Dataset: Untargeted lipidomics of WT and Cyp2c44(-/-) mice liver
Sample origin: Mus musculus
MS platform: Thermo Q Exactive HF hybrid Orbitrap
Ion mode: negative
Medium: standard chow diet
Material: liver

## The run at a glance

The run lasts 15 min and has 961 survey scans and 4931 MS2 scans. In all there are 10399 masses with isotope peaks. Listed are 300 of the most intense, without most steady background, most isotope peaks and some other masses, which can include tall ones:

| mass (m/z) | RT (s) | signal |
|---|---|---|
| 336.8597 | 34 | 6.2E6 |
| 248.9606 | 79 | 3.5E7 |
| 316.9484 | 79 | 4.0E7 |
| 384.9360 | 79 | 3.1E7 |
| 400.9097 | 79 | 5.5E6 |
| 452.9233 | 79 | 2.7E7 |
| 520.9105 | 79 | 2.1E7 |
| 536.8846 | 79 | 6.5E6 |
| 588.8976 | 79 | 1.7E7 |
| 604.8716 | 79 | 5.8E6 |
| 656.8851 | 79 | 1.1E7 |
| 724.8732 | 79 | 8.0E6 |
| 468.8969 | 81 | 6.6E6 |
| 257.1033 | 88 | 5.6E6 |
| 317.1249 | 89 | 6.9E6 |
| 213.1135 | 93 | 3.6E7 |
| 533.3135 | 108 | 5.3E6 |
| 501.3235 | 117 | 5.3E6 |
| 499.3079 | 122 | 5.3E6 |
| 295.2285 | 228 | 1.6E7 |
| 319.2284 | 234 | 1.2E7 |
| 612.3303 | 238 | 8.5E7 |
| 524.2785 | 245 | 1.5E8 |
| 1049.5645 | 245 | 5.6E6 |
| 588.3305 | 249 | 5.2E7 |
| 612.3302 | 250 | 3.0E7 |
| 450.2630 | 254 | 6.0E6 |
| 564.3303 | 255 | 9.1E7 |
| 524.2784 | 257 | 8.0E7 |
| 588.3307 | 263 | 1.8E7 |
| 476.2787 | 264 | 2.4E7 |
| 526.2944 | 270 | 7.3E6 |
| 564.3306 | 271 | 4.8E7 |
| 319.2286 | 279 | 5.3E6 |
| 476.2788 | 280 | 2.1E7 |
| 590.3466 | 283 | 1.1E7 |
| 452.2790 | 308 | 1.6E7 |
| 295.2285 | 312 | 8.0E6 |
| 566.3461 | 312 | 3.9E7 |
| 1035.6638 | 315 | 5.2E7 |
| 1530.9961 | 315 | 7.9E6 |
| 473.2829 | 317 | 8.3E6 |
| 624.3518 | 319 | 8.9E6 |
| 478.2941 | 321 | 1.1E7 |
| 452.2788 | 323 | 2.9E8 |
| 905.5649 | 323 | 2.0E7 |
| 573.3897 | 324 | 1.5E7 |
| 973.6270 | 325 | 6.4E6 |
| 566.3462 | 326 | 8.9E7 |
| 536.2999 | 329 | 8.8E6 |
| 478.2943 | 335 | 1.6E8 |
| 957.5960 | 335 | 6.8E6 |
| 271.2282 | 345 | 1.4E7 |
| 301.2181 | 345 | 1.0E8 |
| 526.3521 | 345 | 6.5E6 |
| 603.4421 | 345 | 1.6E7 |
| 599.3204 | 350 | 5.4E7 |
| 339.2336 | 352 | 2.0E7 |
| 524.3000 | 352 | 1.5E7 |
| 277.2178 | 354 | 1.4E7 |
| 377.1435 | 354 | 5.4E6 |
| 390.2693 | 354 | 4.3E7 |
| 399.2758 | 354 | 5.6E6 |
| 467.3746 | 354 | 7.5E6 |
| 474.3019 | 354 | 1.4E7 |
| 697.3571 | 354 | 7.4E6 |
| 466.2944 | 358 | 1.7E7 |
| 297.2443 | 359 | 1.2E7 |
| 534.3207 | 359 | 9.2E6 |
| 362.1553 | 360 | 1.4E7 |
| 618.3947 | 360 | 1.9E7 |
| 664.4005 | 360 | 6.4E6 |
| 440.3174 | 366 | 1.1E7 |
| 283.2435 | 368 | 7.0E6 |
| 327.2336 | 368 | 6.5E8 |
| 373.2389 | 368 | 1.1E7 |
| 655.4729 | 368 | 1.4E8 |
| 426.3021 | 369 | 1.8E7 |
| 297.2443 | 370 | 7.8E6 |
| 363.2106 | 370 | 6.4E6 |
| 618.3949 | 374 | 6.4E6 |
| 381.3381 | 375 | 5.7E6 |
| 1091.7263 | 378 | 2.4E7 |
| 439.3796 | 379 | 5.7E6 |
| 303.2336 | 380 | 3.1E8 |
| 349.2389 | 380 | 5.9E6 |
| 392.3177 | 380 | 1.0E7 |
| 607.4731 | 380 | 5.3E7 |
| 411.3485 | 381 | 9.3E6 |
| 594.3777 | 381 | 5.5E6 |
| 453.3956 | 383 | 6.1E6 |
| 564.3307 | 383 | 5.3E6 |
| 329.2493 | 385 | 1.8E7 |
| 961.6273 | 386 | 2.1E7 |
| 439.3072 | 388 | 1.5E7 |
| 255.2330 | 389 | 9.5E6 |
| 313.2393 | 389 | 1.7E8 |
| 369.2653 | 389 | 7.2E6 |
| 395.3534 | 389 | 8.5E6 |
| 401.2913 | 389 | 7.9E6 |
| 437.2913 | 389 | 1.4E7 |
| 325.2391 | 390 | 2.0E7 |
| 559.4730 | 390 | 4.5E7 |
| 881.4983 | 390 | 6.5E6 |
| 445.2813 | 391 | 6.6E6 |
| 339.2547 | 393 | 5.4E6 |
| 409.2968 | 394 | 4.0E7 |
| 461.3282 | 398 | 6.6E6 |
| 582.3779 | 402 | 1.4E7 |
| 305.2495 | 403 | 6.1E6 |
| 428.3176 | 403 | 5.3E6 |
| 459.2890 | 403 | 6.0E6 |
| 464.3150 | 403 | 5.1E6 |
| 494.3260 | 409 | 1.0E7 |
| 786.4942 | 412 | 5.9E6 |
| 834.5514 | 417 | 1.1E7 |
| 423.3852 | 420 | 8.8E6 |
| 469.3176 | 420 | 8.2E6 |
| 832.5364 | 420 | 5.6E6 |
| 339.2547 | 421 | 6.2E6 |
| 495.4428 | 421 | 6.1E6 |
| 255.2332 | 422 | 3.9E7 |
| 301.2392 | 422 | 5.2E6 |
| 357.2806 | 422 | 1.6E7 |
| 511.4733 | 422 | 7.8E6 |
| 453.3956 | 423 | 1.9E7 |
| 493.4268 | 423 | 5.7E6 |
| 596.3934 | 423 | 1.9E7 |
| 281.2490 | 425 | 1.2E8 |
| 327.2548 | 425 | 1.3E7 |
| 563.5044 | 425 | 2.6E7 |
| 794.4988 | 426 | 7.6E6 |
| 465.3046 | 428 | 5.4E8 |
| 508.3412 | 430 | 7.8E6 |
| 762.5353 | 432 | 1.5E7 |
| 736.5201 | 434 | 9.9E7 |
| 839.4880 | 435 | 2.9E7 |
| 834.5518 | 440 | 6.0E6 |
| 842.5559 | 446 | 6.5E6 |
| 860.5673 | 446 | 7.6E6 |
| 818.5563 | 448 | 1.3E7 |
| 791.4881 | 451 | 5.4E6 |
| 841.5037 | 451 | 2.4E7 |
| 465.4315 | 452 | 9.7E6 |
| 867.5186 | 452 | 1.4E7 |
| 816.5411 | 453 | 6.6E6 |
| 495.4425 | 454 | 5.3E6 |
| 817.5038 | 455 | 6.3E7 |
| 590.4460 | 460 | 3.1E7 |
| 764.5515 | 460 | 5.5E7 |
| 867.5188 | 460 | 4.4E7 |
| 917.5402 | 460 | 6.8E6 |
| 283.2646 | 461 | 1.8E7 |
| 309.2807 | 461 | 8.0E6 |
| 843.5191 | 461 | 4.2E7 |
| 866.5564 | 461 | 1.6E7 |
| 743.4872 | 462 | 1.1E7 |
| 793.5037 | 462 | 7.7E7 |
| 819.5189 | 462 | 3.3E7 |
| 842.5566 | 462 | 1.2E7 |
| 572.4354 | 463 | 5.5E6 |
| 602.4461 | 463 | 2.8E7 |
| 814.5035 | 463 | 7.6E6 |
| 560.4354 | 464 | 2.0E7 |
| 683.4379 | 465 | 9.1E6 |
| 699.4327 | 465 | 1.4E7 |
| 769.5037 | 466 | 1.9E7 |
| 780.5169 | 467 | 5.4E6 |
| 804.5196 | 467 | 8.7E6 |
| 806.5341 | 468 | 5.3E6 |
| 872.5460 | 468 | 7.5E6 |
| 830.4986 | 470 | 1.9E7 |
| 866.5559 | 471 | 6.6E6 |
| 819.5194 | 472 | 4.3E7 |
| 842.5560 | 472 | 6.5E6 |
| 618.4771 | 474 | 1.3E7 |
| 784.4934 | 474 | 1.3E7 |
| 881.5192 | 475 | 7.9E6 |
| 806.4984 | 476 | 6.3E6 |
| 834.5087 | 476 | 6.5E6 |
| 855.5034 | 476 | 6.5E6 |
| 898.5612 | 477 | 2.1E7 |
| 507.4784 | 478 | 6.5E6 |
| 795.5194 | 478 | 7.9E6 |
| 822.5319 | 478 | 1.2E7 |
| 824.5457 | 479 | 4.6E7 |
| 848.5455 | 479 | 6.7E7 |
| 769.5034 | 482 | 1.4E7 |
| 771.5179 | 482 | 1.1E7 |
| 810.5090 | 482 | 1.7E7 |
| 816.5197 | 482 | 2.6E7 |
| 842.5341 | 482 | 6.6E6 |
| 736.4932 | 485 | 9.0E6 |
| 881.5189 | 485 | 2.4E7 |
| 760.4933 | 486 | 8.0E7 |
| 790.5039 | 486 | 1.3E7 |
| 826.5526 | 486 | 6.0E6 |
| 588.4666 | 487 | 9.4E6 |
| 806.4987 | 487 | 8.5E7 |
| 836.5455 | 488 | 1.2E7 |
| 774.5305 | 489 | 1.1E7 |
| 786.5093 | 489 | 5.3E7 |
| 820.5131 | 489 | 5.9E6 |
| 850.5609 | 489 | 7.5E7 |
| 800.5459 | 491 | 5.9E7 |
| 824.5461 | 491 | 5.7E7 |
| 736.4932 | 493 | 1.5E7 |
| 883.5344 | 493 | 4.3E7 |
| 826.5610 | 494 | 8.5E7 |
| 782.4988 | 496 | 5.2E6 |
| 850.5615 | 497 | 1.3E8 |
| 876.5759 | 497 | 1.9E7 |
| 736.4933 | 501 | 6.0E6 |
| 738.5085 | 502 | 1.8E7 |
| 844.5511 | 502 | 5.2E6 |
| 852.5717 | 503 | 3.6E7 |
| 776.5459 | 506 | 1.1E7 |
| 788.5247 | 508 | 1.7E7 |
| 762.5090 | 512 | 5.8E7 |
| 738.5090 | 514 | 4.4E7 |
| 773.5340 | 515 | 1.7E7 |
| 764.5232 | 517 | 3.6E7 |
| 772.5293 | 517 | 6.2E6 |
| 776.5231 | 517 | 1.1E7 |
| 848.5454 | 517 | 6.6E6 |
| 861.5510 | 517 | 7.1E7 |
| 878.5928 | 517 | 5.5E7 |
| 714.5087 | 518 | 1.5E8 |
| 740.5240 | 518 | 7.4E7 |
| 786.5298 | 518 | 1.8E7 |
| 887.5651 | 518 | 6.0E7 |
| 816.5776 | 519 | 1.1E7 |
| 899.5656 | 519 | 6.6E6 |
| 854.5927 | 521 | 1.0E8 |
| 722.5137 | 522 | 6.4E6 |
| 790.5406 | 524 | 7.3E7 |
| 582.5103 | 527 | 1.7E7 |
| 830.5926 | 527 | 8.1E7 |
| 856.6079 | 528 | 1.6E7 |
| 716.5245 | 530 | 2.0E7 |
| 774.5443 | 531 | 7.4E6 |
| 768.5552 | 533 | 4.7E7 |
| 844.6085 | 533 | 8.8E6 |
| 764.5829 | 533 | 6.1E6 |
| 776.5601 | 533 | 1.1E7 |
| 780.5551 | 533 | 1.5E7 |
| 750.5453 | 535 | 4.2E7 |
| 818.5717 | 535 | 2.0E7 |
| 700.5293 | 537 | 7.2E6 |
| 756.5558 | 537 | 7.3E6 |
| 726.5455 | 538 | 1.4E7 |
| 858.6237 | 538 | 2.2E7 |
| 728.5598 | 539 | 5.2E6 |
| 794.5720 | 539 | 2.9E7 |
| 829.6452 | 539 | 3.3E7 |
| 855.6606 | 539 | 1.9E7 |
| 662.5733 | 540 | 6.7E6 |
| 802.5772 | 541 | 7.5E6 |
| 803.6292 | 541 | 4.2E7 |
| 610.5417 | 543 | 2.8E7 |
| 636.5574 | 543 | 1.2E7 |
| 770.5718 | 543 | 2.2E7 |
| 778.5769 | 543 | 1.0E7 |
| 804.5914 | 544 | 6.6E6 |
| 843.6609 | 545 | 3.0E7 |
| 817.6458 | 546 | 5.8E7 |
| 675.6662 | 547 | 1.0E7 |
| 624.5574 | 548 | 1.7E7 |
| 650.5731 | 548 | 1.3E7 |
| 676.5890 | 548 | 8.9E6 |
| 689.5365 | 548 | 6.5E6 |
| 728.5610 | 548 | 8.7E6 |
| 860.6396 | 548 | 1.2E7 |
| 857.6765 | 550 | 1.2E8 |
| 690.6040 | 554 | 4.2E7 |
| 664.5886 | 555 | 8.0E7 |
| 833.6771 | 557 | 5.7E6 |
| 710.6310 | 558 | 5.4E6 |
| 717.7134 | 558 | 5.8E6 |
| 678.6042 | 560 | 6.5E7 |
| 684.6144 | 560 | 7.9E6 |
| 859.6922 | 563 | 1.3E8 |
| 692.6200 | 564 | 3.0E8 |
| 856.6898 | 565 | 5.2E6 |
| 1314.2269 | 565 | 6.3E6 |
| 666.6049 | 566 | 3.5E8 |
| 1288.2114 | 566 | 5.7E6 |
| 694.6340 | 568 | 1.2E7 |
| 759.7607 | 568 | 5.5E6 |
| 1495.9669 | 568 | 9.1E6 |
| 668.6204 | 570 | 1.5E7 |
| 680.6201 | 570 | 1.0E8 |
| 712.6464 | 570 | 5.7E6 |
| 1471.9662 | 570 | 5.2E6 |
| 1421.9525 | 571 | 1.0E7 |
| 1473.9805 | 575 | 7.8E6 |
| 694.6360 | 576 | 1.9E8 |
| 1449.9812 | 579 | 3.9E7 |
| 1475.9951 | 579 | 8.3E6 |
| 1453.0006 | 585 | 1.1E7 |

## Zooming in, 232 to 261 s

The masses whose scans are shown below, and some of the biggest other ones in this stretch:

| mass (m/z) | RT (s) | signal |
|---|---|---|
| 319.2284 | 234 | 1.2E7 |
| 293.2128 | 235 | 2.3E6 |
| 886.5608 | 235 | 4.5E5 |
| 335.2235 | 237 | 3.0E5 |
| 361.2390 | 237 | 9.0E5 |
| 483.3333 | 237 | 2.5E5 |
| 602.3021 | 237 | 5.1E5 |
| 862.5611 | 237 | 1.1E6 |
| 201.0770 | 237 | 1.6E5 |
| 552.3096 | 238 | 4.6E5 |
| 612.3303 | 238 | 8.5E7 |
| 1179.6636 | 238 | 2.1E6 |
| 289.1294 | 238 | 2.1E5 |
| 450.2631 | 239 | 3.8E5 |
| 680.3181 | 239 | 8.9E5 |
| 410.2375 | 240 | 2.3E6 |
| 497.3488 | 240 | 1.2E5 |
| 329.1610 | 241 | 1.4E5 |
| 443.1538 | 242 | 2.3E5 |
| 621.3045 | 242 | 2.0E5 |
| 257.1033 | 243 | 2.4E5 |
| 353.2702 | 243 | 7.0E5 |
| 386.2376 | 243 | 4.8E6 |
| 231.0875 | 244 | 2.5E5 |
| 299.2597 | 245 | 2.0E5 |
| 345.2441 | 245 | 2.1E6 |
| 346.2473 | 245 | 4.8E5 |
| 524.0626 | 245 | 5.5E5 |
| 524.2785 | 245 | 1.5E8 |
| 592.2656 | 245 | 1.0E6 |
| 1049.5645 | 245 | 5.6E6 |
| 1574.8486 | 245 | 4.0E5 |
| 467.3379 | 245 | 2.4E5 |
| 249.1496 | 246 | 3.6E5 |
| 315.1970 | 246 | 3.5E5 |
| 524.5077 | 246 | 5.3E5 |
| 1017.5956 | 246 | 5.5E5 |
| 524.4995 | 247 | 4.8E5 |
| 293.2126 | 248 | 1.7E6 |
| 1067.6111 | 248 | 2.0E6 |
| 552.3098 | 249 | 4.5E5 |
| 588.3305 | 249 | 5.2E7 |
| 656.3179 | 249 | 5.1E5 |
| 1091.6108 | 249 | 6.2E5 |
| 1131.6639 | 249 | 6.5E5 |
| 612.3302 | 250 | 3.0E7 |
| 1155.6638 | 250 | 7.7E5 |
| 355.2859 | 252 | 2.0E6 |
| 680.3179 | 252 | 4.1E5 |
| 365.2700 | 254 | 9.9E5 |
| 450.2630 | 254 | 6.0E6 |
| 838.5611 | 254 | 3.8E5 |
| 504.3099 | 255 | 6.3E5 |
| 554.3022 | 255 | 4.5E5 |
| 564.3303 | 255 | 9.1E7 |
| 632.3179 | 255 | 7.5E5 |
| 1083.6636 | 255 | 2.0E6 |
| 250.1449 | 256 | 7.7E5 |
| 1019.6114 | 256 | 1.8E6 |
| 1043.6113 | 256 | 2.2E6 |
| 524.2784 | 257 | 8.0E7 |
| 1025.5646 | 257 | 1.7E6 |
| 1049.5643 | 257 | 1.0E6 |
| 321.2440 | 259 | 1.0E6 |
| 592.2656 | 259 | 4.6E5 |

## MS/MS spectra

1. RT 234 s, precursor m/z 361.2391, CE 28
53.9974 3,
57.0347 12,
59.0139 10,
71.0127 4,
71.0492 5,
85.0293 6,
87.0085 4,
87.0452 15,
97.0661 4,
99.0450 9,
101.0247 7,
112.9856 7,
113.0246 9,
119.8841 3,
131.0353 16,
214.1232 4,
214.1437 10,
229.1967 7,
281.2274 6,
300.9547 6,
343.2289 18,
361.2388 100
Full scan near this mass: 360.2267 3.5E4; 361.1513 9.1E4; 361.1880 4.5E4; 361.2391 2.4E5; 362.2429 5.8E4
Ion C22H33O4-, likely [M-H]- of C22H34O4; structure open.
Fragment ions:
57.0347: C3H5O-
59.0139: C2H3O2-
85.0293: C4H5O2-
87.0085: C3H3O3-
87.0452: C4H7O2-
97.0661: C6H9O-
99.0450: C5H7O2-
101.0247: C4H5O3-
113.0246: C5H5O3-
131.0353: C5H7O4-
229.1967: C17H25- loss of C5H8O4
281.2274: C21H29- loss of CH4O4
343.2289: C22H31O3- loss of H2O
361.2388: C22H33O4- (precursor)

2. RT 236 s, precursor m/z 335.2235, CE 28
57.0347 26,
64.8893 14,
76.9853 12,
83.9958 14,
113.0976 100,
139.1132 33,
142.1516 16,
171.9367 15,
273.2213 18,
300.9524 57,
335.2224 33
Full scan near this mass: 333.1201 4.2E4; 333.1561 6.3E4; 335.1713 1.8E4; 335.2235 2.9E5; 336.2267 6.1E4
Composition C20H31O4-; not identified further. A better scan would help confirm this.
Fragment ions:
57.0347: C3H5O-
113.0976: C7H13O-
139.1132: C9H15O- loss of C11H16O3
335.2224: C20H31O4- (precursor)

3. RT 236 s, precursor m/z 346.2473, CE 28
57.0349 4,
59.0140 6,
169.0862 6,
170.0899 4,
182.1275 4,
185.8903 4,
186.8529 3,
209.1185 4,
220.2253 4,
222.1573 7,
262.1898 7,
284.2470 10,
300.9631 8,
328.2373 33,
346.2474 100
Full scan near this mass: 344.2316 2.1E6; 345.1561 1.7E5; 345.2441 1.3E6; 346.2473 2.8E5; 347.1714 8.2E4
Neutral losses: H2O to 328.2373. By mass alone: 59.0140 C2H3O2-, 57.0349 C3H5O-.

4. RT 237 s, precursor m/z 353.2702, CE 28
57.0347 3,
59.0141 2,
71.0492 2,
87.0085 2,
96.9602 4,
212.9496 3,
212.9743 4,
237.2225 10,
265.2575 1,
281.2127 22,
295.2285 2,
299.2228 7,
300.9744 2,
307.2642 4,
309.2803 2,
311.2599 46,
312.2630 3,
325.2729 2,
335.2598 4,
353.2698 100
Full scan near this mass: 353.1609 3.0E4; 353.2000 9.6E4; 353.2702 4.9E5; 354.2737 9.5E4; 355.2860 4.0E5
Composition C21H37O4-; not identified further.
Fragment ions:
57.0347: C3H5O-
87.0085: C3H3O3-
237.2225: C16H29O- loss of C5H8O3
281.2127: C17H29O3- loss of C4H8O
295.2285: C18H31O3- loss of C3H6O
299.2228: C17H31O4- loss of C4H6
307.2642: C20H35O2- loss of CH2O2
309.2803: C20H37O2- loss of CO2
311.2599: C19H35O3- loss of C2H2O
335.2598: C21H35O3- loss of H2O
353.2698: C21H37O4- (precursor)

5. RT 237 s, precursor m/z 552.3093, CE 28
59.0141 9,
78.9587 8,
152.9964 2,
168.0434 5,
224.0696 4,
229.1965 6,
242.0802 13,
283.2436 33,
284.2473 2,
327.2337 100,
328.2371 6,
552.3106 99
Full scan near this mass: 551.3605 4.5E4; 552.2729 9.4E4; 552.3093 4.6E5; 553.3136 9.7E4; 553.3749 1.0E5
Ion C29H47NO7P-, likely [M-H]- of C29H48NO7P; structure open.
Candidates for C29H48NO7P [M-H]-, with the chance of each:
CCC=CCC=CCC=CCC=CCC=CCC=CCCC(=O)OCC(O)COP(=O)(O)OCCN(C)C (in silico): 13%
none of these: 87%
Fragment ions:
59.0141: C2H3O2-
78.9587: O3P-
168.0434: C4H11NO4P-
224.0696: C7H15NO5P-
229.1965: C17H25-
242.0802: C7H17NO6P-
283.2436: C21H31-
327.2337: C22H31O2-
552.3106: C29H47NO7P- (precursor)

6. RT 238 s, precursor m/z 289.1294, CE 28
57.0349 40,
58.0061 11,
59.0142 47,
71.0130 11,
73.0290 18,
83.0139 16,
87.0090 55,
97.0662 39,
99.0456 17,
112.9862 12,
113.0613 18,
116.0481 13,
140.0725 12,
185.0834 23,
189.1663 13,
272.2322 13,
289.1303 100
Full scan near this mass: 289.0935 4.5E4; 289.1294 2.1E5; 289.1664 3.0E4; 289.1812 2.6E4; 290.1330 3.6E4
Best ion formula, uncertain: C13H21O7-.
Fragment ions:
57.0349: C3H5O-
59.0142: C2H3O2-
71.0130: C3H3O2-
73.0290: C3H5O2-
83.0139: C4H3O2-
87.0090: C3H3O3-
97.0662: C6H9O- loss of C7H12O6
99.0456: C5H7O2- loss of C8H14O5
113.0613: C6H9O2- loss of C7H12O5
289.1303: C13H21O7- (precursor)

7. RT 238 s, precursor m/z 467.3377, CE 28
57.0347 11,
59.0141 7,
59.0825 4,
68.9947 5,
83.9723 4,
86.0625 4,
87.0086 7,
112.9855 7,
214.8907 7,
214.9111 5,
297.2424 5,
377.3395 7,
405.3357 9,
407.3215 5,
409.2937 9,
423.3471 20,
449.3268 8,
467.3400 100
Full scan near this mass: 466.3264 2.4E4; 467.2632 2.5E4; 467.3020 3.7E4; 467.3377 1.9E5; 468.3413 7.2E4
Best ion formula, uncertain: C27H47O6-. A better scan would help confirm this.

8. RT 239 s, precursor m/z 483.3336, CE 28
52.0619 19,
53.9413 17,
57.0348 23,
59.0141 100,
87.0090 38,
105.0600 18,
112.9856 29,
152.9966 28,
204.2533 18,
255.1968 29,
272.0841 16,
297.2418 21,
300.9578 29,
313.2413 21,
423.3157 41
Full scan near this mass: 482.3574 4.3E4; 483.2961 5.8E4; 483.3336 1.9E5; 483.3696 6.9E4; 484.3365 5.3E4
Best ion formula, uncertain: C27H47O7-.

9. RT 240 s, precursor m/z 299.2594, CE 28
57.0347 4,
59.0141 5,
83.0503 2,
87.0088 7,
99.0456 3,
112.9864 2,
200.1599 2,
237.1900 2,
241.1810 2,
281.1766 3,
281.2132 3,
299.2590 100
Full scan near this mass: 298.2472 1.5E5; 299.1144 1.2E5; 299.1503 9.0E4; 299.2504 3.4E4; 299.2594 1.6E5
Composition C18H35O3-; not identified further.
Fragment ions:
57.0347: C3H5O-
59.0141: C2H3O2-
83.0503: C5H7O-
87.0088: C3H3O3-
99.0456: C5H7O2-
241.1810: C14H25O3- loss of C4H10
299.2590: C18H35O3- (precursor)

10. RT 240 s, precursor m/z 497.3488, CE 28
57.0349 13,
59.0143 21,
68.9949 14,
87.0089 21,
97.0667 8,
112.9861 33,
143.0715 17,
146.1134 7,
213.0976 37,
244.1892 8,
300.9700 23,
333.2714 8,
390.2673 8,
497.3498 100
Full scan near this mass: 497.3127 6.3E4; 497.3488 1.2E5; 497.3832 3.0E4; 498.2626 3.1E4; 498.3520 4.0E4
Best ion formula, uncertain: C28H49O7-. A better scan would help confirm this.
Fragment ions:
57.0349: C3H5O-
59.0143: C2H3O2-
87.0089: C3H3O3-
97.0667: C6H9O-
143.0715: C7H11O3-
213.0976: C7H17O7-
497.3498: C28H49O7- (precursor)

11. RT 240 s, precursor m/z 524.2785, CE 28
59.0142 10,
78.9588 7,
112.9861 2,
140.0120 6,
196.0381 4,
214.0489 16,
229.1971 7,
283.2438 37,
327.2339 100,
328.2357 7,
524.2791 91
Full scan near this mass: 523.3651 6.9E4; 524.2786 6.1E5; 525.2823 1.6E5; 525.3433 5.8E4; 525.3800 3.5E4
Lipid: LPE 22:6 (C27H44NO7P, [M-H]-).
Fragment ions:
59.0142: C2H3O2-
78.9588: O3P-
140.0120: C2H7NO4P-
196.0381: C5H11NO5P-
214.0489: C5H13NO6P-
229.1971: C17H25-
283.2438: C21H31-
327.2339: C22H31O2- loss of C5H12NO5P
524.2791: C27H43NO7P- (precursor)

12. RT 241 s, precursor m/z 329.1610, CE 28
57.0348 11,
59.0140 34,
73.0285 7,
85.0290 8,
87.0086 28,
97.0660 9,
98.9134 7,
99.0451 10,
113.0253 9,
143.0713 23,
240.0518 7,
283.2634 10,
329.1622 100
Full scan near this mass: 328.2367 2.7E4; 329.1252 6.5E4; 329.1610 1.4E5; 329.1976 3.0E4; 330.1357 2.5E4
Best ion formula, uncertain: C16H25O7-.
Fragment ions:
57.0348: C3H5O-
59.0140: C2H3O2-
85.0290: C4H5O2-
87.0086: C3H3O3-
97.0660: C6H9O-
99.0451: C5H7O2-
113.0253: C5H5O3-
143.0713: C7H11O3- loss of C9H14O4
329.1622: C16H25O7- (precursor)

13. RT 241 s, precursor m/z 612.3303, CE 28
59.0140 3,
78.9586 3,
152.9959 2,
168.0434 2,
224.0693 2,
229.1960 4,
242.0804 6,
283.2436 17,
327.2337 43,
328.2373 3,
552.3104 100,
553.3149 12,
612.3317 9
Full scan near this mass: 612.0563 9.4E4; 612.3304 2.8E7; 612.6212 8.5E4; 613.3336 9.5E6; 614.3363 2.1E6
Fragments are those of a lysophosphatidylcholine. Mass fits LPC 22:6, C30H50NO7P, as [M+HCOO]-.
Fragment ions:
229.1960: C17H25-
242.0804: C7H17NO6P-
283.2436: C21H31-
327.2337: C22H31O2-
552.3104: C29H47NO7P- loss of C2H4O2
612.3317: C31H51NO9P- (precursor)

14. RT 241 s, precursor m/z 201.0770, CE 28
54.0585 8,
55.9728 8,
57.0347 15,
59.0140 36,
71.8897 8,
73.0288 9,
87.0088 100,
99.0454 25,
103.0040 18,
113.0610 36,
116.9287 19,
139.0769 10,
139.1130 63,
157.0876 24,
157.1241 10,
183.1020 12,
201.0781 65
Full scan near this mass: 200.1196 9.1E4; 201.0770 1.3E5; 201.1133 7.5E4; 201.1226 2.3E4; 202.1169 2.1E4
Best ion formula, uncertain: C9H13O5-. A better scan would help confirm this.
Fragment ions:
57.0347: C3H5O- loss of C6H8O4
59.0140: C2H3O2- loss of C7H10O3
73.0288: C3H5O2- loss of C6H8O3
87.0088: C3H3O3- loss of C6H10O2
99.0454: C5H7O2- loss of C4H6O3
103.0040: C3H3O4- loss of C6H10O
113.0610: C6H9O2- loss of C3H4O3
139.0769: C8H11O2- loss of CH2O3
157.0876: C8H13O3- loss of CO2
201.0781: C9H13O5- (precursor)

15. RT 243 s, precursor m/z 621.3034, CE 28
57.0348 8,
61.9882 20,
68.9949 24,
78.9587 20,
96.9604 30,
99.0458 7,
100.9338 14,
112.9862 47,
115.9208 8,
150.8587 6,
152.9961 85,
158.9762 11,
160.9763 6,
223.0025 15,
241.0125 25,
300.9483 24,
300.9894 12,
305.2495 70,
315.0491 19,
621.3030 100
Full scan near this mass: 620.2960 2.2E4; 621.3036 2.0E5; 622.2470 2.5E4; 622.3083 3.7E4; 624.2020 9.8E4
[M-H]- of LPI 20:3, C29H51O12P (rule-based lipid annotation).
Fragment ions:
57.0348: C3H5O-
78.9587: O3P-
99.0458: C5H7O2-
152.9961: C3H6O5P-
223.0025: C6H8O7P-
241.0125: C6H10O8P-
305.2495: C20H33O2-
315.0491: C9H16O10P-
621.3030: C29H50O12P- (precursor)

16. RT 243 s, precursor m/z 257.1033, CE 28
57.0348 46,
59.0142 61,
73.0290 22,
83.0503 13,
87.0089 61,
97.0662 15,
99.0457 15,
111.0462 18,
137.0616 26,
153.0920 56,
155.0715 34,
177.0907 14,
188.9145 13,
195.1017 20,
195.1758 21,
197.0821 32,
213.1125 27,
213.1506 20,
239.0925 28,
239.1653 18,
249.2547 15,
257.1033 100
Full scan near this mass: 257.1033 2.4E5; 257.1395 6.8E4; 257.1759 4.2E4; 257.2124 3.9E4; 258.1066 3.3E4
Composition C12H17O6-; not identified further.
Fragment ions:
57.0348: C3H5O-
59.0142: C2H3O2- loss of C10H14O4
73.0290: C3H5O2- loss of C9H12O4
83.0503: C5H7O- loss of C7H10O5
87.0089: C3H3O3- loss of C9H14O3
97.0662: C6H9O- loss of C6H8O5
99.0457: C5H7O2- loss of C7H10O4
111.0462: C6H7O2- loss of C6H10O4
137.0616: C8H9O2- loss of C4H8O4
153.0920: C9H13O2- loss of C3H4O4
155.0715: C8H11O3- loss of C4H6O3
197.0821: C10H13O4- loss of C2H4O2
239.0925: C12H15O5- loss of H2O
257.1033: C12H17O6- (precursor)

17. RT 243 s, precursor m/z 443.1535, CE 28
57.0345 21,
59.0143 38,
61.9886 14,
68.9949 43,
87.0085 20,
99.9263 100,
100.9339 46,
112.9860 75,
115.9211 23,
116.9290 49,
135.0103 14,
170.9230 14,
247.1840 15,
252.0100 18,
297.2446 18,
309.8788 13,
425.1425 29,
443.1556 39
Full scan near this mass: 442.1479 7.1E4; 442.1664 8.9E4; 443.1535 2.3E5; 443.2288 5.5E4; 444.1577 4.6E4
Best ion formula, uncertain: C18H26F3O9-. This ion alone may not settle the call.

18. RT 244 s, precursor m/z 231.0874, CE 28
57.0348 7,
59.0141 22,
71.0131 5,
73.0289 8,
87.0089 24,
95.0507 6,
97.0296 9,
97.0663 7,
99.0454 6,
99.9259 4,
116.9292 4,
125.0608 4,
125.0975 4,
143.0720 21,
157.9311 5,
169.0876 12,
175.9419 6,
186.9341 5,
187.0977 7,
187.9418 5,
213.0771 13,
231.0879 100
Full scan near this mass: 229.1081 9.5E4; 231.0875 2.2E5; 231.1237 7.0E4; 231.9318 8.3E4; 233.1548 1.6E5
Composition C10H15O6-; not identified further.
Fragment ions:
57.0348: C3H5O- loss of C7H10O5
59.0141: C2H3O2- loss of C8H12O4
71.0131: C3H3O2- loss of C7H12O4
73.0289: C3H5O2- loss of C7H10O4
87.0089: C3H3O3- loss of C7H12O3
95.0507: C6H7O- loss of C4H8O5
97.0296: C5H5O2- loss of C5H10O4
97.0663: C6H9O- loss of C4H6O5
99.0454: C5H7O2- loss of C5H8O4
125.0608: C7H9O2- loss of C3H6O4
125.0975: C8H13O- loss of C2H2O5
143.0720: C7H11O3- loss of C3H4O3
169.0876: C9H13O3- loss of CH2O3
187.0977: C9H15O4- loss of CO2
213.0771: C10H13O5- loss of H2O
231.0879: C10H15O6- (precursor)

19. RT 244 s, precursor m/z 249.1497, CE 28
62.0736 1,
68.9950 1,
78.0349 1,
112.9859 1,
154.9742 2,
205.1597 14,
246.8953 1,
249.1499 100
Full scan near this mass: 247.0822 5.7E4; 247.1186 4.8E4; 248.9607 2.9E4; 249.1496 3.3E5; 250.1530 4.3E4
Composition C15H21O3-; not identified further.
Fragment ions:
205.1597: C14H21O- loss of CO2
249.1499: C15H21O3- (precursor)

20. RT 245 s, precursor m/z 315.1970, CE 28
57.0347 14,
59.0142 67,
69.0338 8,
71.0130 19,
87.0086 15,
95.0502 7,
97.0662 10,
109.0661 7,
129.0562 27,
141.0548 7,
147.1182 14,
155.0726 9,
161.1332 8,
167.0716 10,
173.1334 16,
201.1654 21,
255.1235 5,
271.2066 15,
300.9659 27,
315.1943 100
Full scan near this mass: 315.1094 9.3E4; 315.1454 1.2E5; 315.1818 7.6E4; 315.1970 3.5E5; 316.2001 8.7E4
Neutral losses: CO2 to 271.2066. By mass alone: 173.1334 C13H17-, 161.1332 C12H17-, 147.1182 C11H15-, 129.0562 C6H9O3-, 109.0661 C7H9O-, 97.0662 C6H9O-, 95.0502 C6H7O-, 87.0086 C3H3O3-, 59.0142 C2H3O2-, 57.0347 C3H5O-.

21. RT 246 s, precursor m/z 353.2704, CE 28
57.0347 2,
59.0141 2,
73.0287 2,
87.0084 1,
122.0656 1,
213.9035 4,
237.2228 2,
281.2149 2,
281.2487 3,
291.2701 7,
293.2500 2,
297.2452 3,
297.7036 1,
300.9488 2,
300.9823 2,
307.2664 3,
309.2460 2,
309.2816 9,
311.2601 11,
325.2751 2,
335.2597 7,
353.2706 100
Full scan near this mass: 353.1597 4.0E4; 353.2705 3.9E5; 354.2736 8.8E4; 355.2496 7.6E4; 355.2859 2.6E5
Composition C21H37O4-; not identified further.
Fragment ions:
57.0347: C3H5O-
59.0141: C2H3O2-
73.0287: C3H5O2-
87.0084: C3H3O3-
237.2228: C16H29O- loss of C5H8O3
281.2487: C18H33O2- loss of C3H4O2
291.2701: C20H35O- loss of CH2O3
293.2500: C19H33O2- loss of C2H4O2
297.2452: C18H33O3- loss of C3H4O
309.2816: C20H37O2- loss of CO2
311.2601: C19H35O3- loss of C2H2O
325.2751: C20H37O3- loss of CO
335.2597: C21H35O3- loss of H2O
353.2706: C21H37O4- (precursor)

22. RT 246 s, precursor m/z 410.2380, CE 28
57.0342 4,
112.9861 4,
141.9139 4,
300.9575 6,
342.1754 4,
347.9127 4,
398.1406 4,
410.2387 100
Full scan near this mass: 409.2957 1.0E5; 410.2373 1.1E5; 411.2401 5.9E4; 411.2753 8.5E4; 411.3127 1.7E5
Composition C22H36NO4S-; not identified further. A better scan would help confirm this.

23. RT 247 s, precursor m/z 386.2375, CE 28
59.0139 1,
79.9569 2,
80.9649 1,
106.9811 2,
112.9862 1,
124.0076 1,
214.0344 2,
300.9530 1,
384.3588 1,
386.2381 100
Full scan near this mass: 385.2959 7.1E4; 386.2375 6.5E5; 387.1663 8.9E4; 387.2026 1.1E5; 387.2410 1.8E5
Tentatively the lipid FA 18:2 amide of taurine (C20H37NO4S, [M-H]-).
Fragment ions:
59.0139: C2H3O2-
80.9649: HO3S-
106.9811: C2H3O3S-
124.0076: C2H6NO3S-
386.2381: C20H36NO4S- (precursor)

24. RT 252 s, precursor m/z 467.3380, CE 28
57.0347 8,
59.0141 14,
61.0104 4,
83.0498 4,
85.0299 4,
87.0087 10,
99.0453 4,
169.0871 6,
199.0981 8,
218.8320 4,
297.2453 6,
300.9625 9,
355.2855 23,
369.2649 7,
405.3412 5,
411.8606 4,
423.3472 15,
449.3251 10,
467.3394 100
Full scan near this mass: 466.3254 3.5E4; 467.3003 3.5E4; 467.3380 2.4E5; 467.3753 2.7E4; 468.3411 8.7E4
Best ion formula, uncertain: C27H47O6-.
Fragment ions:
57.0347: C3H5O-
59.0141: C2H3O2-
83.0498: C5H7O-
85.0299: C4H5O2-
87.0087: C3H3O3-
99.0453: C5H7O2-
169.0871: C9H13O3-
199.0981: C10H15O4-
355.2855: C21H39O4- loss of C6H8O2
369.2649: C21H37O5- loss of C6H10O
423.3472: C26H47O4- loss of CO2
467.3394: C27H47O6- (precursor)

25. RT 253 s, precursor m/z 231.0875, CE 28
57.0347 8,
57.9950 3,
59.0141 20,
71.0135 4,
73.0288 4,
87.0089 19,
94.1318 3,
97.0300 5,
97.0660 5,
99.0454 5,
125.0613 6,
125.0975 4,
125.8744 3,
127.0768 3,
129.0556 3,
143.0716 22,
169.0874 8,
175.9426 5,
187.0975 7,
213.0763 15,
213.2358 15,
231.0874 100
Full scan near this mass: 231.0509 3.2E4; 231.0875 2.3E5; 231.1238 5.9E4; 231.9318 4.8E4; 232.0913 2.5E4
Composition C10H15O6-; not identified further.
Fragment ions:
57.0347: C3H5O- loss of C7H10O5
59.0141: C2H3O2- loss of C8H12O4
71.0135: C3H3O2- loss of C7H12O4
73.0288: C3H5O2- loss of C7H10O4
87.0089: C3H3O3- loss of C7H12O3
97.0300: C5H5O2- loss of C5H10O4
97.0660: C6H9O- loss of C4H6O5
99.0454: C5H7O2- loss of C5H8O4
125.0613: C7H9O2- loss of C3H6O4
125.0975: C8H13O- loss of C2H2O5
127.0768: C7H11O2- loss of C3H4O4
129.0556: C6H9O3- loss of C4H6O3
143.0716: C7H11O3- loss of C3H4O3
169.0874: C9H13O3- loss of CH2O3
187.0975: C9H15O4- loss of CO2
213.0763: C10H13O5- loss of H2O
231.0874: C10H15O6- (precursor)

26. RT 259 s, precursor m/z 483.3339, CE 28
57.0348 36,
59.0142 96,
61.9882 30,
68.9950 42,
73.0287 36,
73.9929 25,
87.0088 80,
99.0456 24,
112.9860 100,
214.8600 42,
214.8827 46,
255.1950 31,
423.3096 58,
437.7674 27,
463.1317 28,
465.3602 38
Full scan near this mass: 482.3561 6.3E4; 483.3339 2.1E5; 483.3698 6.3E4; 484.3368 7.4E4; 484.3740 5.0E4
Best ion formula, uncertain: C27H47O7-. A better scan would help confirm this.

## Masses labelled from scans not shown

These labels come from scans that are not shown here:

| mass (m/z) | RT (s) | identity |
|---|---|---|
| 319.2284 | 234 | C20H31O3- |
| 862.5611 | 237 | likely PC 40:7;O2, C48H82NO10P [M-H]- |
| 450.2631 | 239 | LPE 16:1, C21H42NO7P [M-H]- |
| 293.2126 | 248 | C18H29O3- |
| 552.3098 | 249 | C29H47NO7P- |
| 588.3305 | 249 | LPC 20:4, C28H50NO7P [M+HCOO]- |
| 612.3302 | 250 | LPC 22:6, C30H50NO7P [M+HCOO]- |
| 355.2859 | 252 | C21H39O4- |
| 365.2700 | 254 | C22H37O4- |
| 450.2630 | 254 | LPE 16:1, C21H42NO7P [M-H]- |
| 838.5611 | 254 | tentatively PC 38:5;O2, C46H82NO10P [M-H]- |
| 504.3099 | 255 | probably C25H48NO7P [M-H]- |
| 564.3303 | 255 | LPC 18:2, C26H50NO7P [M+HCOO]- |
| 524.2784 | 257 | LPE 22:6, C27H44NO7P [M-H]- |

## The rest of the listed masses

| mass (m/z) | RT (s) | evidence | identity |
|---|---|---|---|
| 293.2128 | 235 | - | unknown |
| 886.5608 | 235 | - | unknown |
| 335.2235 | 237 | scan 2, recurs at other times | probably C20H31O4- (perhaps background, or a peak's tail) |
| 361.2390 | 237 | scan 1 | probably C22H34O4 [M-H]- |
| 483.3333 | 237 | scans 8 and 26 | tentatively C27H47O7- |
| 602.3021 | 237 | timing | probably [M+Cl]- of the molecule that gives 612.3303 (LPC 22:6) |
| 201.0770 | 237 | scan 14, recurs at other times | tentatively C9H13O5- (perhaps background, or a peak's tail) |
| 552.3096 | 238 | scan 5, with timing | C29H47NO7P-, probably an in-source fragment of the molecule that gives 612.3303 (LPC 22:6) |
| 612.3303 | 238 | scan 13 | LPC 22:6, C30H50NO7P [M+HCOO]- |
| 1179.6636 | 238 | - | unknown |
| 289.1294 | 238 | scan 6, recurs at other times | tentatively C13H21O7- (perhaps background, or a peak's tail) |
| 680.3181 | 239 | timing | probably [M+HCOO+HCOONa]- of the molecule that gives 612.3303 (LPC 22:6) |
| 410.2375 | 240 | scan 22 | probably C22H36NO4S- |
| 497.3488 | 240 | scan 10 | tentatively C28H49O7- |
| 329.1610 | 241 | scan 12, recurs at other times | tentatively C16H25O7- (perhaps background, or a peak's tail) |
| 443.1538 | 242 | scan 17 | tentatively C18H26F3O9- |
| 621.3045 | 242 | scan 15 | LPI 20:3, C29H51O12P [M-H]- |
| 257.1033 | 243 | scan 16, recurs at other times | C12H17O6- (perhaps background, or a peak's tail) |
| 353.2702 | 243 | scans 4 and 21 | C21H37O4- |
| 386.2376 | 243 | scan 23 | tentatively FA 18:2 amide of taurine, C20H37NO4S [M-H]- |
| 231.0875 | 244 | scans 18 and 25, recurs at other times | C10H15O6- (perhaps background, or a peak's tail) |
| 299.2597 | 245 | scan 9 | C18H35O3- |
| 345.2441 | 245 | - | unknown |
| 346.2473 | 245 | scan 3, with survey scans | probably an isotope peak of 345.2441 |
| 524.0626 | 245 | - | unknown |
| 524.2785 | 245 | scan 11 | LPE 22:6, C27H44NO7P [M-H]- |
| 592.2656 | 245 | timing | probably [M-H+HCOONa]- of the molecule that gives 524.2785 (LPE 22:6) |
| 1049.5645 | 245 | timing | probably [2M-H]- of the molecule that gives 524.2785 (LPE 22:6) |
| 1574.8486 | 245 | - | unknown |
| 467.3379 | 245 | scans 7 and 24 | tentatively C27H47O6- |
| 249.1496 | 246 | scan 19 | C15H21O3- |
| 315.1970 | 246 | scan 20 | unknown |
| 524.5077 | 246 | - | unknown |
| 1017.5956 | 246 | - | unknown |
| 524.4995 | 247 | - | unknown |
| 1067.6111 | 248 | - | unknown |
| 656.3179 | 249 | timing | probably [M+HCOO+HCOONa]- of the molecule that gives 588.3305 (LPC 20:4) |
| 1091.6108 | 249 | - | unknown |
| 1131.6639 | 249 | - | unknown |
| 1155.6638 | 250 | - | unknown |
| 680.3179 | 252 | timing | probably [M+HCOO+HCOONa]- of the molecule that gives 612.3302 (LPC 22:6) |
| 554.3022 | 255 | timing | probably [M+Cl]- of the molecule that gives 564.3303 (LPC 18:2) |
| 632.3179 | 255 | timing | probably [M+HCOO+HCOONa]- of the molecule that gives 564.3303 (LPC 18:2) |
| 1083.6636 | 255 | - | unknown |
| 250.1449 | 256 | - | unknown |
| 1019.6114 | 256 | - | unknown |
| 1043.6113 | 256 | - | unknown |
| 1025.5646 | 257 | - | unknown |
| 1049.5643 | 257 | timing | probably [2M-H]- of the molecule that gives 524.2784 (LPE 22:6) |
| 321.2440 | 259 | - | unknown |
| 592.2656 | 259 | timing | probably [M-H+HCOONa]- of the molecule that gives 524.2784 (LPE 22:6) |

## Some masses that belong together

- At 238 s, 4 masses probably come from one molecule, LPC 22:6 (C30H50NO7P): 612.3303 [M+HCOO]-, 602.3021 [M+Cl]-, 680.3181 [M+HCOO+HCOONa]- and 552.3096 fragment.
- At 245 s, 3 masses probably come from one molecule, LPE 22:6 (C27H44NO7P): 524.2785 [M-H]-, 592.2656 [M-H+HCOONa]- and 1049.5645 [2M-H]-.
- At 249 s, 2 masses probably come from one molecule, LPC 20:4 (C28H50NO7P): 588.3305 [M+HCOO]- and 656.3179 [M+HCOO+HCOONa]-.
- At 250 s, 2 masses probably come from one molecule, LPC 22:6 (C30H50NO7P): 612.3302 [M+HCOO]- and 680.3179 [M+HCOO+HCOONa]-.
- At 255 s, 3 masses probably come from one molecule, LPC 18:2 (C26H50NO7P): 564.3303 [M+HCOO]-, 554.3022 [M+Cl]- and 632.3179 [M+HCOO+HCOONa]-.
- At 257 s, 3 masses probably come from one molecule, LPE 22:6 (C27H44NO7P): 524.2784 [M-H]-, 592.2656 [M-H+HCOONa]- and 1049.5643 [2M-H]-.